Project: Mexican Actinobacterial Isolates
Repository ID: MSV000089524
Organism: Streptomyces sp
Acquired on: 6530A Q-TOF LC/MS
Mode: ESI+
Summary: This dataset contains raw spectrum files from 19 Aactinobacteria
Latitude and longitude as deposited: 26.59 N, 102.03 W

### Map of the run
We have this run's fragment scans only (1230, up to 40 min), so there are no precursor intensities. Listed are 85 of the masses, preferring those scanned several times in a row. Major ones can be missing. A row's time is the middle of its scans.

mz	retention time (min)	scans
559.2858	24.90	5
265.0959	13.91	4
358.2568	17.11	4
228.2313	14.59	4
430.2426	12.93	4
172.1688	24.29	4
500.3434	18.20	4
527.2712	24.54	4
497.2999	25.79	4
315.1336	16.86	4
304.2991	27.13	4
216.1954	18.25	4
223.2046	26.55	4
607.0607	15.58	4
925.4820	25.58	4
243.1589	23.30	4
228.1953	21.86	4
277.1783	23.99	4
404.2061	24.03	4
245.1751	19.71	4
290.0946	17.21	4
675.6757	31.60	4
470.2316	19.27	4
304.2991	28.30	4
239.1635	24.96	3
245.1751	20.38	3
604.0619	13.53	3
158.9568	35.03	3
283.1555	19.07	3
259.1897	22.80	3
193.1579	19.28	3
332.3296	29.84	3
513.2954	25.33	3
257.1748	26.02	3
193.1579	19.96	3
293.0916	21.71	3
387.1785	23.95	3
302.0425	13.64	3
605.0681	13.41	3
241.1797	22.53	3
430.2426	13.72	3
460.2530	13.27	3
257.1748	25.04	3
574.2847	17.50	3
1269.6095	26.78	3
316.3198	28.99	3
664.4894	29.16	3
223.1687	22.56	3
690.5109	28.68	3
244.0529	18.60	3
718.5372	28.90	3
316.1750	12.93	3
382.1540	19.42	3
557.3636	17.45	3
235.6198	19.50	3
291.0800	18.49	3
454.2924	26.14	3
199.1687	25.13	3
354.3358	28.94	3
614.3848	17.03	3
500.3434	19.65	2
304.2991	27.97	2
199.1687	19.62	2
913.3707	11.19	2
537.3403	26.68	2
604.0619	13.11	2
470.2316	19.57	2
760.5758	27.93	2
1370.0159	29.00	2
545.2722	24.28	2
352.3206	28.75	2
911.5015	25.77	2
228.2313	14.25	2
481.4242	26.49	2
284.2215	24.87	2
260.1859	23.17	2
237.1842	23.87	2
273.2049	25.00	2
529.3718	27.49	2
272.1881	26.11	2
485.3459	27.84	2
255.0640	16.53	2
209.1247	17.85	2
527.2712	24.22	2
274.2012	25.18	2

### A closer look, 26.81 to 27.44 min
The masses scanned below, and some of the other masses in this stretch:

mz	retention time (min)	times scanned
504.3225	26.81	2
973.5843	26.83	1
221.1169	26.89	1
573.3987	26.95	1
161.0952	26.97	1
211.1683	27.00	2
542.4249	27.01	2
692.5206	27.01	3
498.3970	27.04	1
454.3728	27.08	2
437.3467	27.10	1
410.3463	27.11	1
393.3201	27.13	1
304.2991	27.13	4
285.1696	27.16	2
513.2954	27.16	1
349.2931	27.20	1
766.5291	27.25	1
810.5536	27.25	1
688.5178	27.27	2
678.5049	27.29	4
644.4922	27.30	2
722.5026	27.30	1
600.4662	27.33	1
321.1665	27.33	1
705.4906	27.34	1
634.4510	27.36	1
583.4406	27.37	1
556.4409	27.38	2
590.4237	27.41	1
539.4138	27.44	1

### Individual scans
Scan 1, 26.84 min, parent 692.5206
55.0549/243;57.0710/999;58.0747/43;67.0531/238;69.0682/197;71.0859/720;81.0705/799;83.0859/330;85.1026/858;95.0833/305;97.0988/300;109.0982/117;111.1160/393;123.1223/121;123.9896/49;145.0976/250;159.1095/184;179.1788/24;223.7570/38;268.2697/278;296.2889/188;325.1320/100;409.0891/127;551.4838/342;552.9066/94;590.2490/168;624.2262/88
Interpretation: The ion is C37H75NO8P+.
Peaks:
55.0549 C4H7+
57.0710 C4H9+
67.0531 C5H7+
69.0682 C5H9+
71.0859 C5H11+
81.0705 C6H9+
83.0859 C6H11+
85.1026 C6H13+
111.1160 C8H15+
551.4838 C31H68O5P+

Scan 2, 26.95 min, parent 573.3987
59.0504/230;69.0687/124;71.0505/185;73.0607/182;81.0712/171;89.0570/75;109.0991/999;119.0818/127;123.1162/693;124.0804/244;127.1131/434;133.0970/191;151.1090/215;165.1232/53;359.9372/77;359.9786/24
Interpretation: Small ions: 127.1131 C8H15O+, 81.0712 C6H9+, 69.0687 C5H9+, 59.0504 C3H7O+.

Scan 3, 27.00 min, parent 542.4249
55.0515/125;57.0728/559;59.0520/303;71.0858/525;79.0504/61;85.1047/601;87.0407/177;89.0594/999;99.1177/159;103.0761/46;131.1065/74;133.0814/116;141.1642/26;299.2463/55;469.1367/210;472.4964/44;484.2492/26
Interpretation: Small ions: 99.1177 C7H15+, 89.0594 C4H9O2+, 71.0858 C5H11+. Commonly read as 89.0594 (polyethylene glycol unit), though other structures fit.

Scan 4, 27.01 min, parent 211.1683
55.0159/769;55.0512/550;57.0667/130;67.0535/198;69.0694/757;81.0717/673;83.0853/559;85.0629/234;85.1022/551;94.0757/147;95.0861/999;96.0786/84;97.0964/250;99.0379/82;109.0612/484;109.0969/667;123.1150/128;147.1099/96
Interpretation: Best ion formula, uncertain: C13H23O2+.
Peaks:
55.0159 C3H3O+
67.0535 C5H7+
69.0694 C5H9+
83.0853 C6H11+
85.0629 C5H9O+
85.1022 C6H13+
95.0861 C7H11+
123.1150 C9H15+
Possible structures for C13H22O2 [M+H]+ (probability):
1,5-Dimethyl-1-vinylhex-4-enyl propionate, C=CC(C)(CCC=C(C)C)OC(=O)CC (0.29)
(2-methyl-5-propan-2-ylcyclohex-2-en-1-yl)methyl acetate, CC(=O)OCC1CC(C(C)C)CC=C1C (0.03)
other (0.68)

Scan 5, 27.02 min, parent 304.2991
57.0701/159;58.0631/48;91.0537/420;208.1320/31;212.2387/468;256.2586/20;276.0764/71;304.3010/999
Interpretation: Benzododecinium, CCCCCCCCCCCC[N+](C)(C)Cc1ccccc1 or a close isomer (C21H38N, [M]+).
Peaks:
57.0701 C4H9+
91.0537 C7H7+
212.2387 C14H30N+
304.3010 precursor

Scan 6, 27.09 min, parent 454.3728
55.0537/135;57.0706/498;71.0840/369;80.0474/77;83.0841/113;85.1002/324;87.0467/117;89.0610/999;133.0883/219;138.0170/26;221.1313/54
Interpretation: The ion is C23H52NO7+.
Peaks:
55.0537 C4H7+
57.0706 C4H9+
71.0840 C5H11+
83.0841 C6H11+
85.1002 C6H13+
89.0610 C4H9O2+

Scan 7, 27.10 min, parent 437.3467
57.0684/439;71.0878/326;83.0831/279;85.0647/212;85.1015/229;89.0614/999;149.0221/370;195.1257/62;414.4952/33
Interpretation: Tentatively CCCCCCCCCCCOCCOCCOCCOCCOCCOCCO or a related isomer (C23H48O7, [M+H]+).
Peaks:
57.0684 C4H9+
85.0647 C5H9O+
85.1015 C6H13+
89.0614 C4H9O2+

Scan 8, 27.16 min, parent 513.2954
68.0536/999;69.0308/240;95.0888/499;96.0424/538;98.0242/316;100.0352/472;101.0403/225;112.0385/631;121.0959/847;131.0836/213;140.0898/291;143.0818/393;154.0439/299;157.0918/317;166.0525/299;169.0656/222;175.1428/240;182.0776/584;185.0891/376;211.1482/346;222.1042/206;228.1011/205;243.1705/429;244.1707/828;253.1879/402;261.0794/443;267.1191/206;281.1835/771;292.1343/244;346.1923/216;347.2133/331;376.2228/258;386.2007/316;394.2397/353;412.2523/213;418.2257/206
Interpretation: Small ions: 98.0242 C4H4NO2+.

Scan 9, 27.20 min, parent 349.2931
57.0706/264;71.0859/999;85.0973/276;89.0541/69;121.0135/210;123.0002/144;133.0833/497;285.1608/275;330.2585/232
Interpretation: Small ions: 71.0859 C5H11+, 57.0706 C4H9+.

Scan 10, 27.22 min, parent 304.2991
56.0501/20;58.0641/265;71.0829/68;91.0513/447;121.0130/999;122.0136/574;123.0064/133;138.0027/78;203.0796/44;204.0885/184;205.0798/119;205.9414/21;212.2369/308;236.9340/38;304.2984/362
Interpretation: Best ion formula, uncertain: C21H38N+. Much of the strong signal is not assigned to this ion.

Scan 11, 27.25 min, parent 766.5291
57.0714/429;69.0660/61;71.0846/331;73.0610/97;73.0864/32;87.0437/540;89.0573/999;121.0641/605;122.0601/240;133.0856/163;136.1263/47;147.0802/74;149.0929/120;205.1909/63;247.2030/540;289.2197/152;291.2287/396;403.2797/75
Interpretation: The ion is C39H76NO13+.
Peaks:
57.0714 C4H9+
71.0846 C5H11+
87.0437 C4H7O2+
121.0641 C8H9O+
133.0856 C6H13O3+
147.0802 C10H11O+
247.2030 C17H27O+
291.2287 C19H31O2+
403.2797 C25H39O4+

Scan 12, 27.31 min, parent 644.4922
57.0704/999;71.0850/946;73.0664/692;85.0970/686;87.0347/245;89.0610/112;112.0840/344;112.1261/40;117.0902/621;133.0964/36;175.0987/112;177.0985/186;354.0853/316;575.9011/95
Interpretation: Likely formula C32H66O11 ([M+NH4]+, ion C32H70NO11+). Class: Organooxygen compounds. A better scan would help confirm this.
Peaks:
57.0704 C4H9+
71.0850 C5H11+
73.0664 C4H9O+
89.0610 C4H9O2+
117.0902 C6H13O2+
Possible structures for C32H66O11 [M+NH4]+ (probability):
CCCCCCCCCCCCOCCOCCOCCOCCOCCOCCOCCOCCOCCOCCO (0.40)
CCCCCCCCCCOCCOCCOCCOCCOCCOCCOCCOCCOCCOCCOCC (0.06)
CCCCCCCCOCCOCCOCCOCCOCCOCCOCCOCCOCCOCCOCCCC (0.04)
other (0.50)

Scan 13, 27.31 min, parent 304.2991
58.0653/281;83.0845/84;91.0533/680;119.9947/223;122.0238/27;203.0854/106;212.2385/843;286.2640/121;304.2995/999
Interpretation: Benzododecinium, CCCCCCCCCCCC[N+](C)(C)Cc1ccccc1 or a close isomer (C21H38N, [M]+).
Peaks:
58.0653 C3H8N+
83.0845 C6H11+
91.0533 C7H7+
212.2385 C14H30N+
304.2995 precursor

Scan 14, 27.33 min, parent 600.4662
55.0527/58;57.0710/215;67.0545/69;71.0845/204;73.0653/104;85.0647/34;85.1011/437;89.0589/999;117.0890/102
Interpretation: [M+NH4]+ of C30H62O10. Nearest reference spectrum Polidocanol, CCCCCCCCCCCCOCCOCCOCCOCCOCCOCCOCCOCCOCCO; the fit is partial, so an isomer is as likely. Chain, branch and double-bond positions are not determined.
Peaks:
55.0527 C4H7+
57.0710 C4H9+
71.0845 C5H11+
73.0653 C4H9O+
85.1011 C6H13+
89.0589 C4H9O2+
117.0890 C6H13O2+

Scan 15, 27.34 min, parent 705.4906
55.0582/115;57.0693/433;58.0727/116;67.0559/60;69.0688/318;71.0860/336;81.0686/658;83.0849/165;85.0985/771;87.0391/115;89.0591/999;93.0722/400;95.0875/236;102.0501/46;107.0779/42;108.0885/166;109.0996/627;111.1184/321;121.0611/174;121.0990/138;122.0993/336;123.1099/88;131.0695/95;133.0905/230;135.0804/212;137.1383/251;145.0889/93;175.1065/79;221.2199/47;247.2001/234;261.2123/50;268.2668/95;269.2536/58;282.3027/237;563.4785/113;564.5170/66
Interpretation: Small ions: 111.1184 C8H15+, 89.0591 C4H9O2+, 83.0849 C6H11+, 71.0860 C5H11+, 69.0688 C5H9+, 67.0559 C5H7+, 57.0693 C4H9+. Commonly read as 89.0591 (polyethylene glycol unit), though other structures fit.

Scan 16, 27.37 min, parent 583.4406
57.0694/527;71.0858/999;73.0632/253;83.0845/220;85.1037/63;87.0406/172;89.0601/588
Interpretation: Elutes with scan 14, and together they fit one molecule, C30H62O10, as [M+NH4]+ there and [M+H]+ here. Likely Polidocanol, CCCCCCCCCCCCOCCOCCOCCOCCOCCOCCOCCOCCOCCO or a close isomer (C30H62O10, [M+H]+).
Peaks:
57.0694 C4H9+
71.0858 C5H11+
73.0632 C4H9O+
83.0845 C6H11+
89.0601 C4H9O2+

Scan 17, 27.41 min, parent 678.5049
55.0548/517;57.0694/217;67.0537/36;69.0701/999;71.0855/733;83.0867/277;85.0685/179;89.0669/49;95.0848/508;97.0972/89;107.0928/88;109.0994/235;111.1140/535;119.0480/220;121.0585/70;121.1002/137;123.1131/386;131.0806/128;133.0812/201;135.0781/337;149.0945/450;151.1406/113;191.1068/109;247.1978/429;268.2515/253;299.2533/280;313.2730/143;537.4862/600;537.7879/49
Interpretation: [M+H]+ of PE 31:0, C36H72NO8P (rule-based lipid annotation).
Peaks:
55.0548 C4H7+
57.0694 C4H9+
69.0701 C5H9+
71.0855 C5H11+
83.0867 C6H11+
95.0848 C7H11+
109.0994 C8H13+
119.0480 C8H7O+
121.1002 C9H13+
149.0945 C10H13O+
191.1068 C12H15O2+
313.2730 C19H37O3+
537.4862 C34H65O4+

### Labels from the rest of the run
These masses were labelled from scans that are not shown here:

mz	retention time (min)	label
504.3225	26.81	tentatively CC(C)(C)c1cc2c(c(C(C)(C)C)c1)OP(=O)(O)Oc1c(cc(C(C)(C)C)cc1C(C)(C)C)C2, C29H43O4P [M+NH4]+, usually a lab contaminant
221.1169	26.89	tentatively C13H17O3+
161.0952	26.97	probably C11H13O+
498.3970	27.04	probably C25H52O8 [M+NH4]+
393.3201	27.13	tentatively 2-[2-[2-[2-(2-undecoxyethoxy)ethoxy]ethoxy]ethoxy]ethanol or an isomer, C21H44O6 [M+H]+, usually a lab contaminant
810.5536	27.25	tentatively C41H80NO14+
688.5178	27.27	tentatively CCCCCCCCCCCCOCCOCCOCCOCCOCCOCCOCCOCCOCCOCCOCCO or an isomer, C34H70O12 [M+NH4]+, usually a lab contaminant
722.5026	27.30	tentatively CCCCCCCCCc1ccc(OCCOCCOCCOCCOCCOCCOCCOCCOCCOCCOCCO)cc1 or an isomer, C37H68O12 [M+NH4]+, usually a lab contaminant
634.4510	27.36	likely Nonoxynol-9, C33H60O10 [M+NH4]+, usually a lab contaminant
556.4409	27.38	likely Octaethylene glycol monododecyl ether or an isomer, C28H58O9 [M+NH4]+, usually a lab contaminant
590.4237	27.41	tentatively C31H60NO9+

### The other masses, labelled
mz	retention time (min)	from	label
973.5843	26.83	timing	probably [2M+H]+ of the molecule that gives 504.3225 (C29H43O4P), usually a lab contaminant
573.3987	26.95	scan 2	no label
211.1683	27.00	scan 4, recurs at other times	tentatively C13H23O2+ (perhaps background, or a peak's tail)
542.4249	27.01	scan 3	no label
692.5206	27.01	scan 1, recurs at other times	C37H75NO8P+ (perhaps background, or a peak's tail)
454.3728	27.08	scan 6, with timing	probably [M+NH4]+ of the molecule that gives 437.3467 (tentatively CCCCCCCCCCCOCCOCCOCCOCCOCCOCCO or an isomer), usually a lab contaminant
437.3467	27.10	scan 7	tentatively CCCCCCCCCCCOCCOCCOCCOCCOCCOCCO or an isomer, C23H48O7 [M+H]+, usually a lab contaminant
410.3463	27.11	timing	probably [M+NH4]+ of the molecule that gives 393.3201 (C21H44O6), usually a lab contaminant
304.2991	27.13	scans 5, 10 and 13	Benzododecinium or an isomer, C21H38N [M]+, usually a lab contaminant
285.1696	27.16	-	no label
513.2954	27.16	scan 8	no label
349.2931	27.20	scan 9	no label
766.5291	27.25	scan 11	C39H76NO13+
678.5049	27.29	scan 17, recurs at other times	PE 31:0, C36H72NO8P [M+H]+ (perhaps background, or a peak's tail)
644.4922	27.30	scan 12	probably C32H66O11 [M+NH4]+
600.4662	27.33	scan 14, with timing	probably [M+NH4]+ of the molecule that gives 583.4406 (likely Polidocanol or an isomer), usually a lab contaminant
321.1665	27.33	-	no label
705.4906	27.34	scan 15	no label
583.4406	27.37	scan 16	likely Polidocanol or an isomer, C30H62O10 [M+H]+, usually a lab contaminant
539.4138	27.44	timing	probably [M+H]+ of the molecule that gives 556.4409 (likely Octaethylene glycol monododecyl ether or an isomer), usually a lab contaminant

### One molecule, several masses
- At 26.81 min, 2 masses probably come from one molecule, tentatively CC(C)(C)c1cc2c(c(C(C)(C)C)c1)OP(=O)(O)Oc1c(cc(C(C)(C)C)cc1C(C)(C)C)C2 (C29H43O4P), usually a lab contaminant: 504.3225 [M+NH4]+ and 973.5843 [2M+H]+.
- At 27.10 min, 2 masses probably come from one molecule, tentatively CCCCCCCCCCCOCCOCCOCCOCCOCCOCCO or an isomer (C23H48O7), usually a lab contaminant: 437.3467 [M+H]+ and 454.3728 [M+NH4]+.
- At 27.13 min, 2 masses probably come from one molecule, tentatively 2-[2-[2-[2-(2-undecoxyethoxy)ethoxy]ethoxy]ethoxy]ethanol or an isomer (C21H44O6), usually a lab contaminant: 393.3201 [M+H]+ and 410.3463 [M+NH4]+.
- At 27.37 min, 2 masses probably come from one molecule, likely Polidocanol or an isomer (C30H62O10), usually a lab contaminant: 583.4406 [M+H]+ and 600.4662 [M+NH4]+.
- At 27.38 min, 2 masses probably come from one molecule, likely Octaethylene glycol monododecyl ether or an isomer (C28H58O9), usually a lab contaminant: 556.4409 [M+NH4]+ and 539.4138 [M+H]+.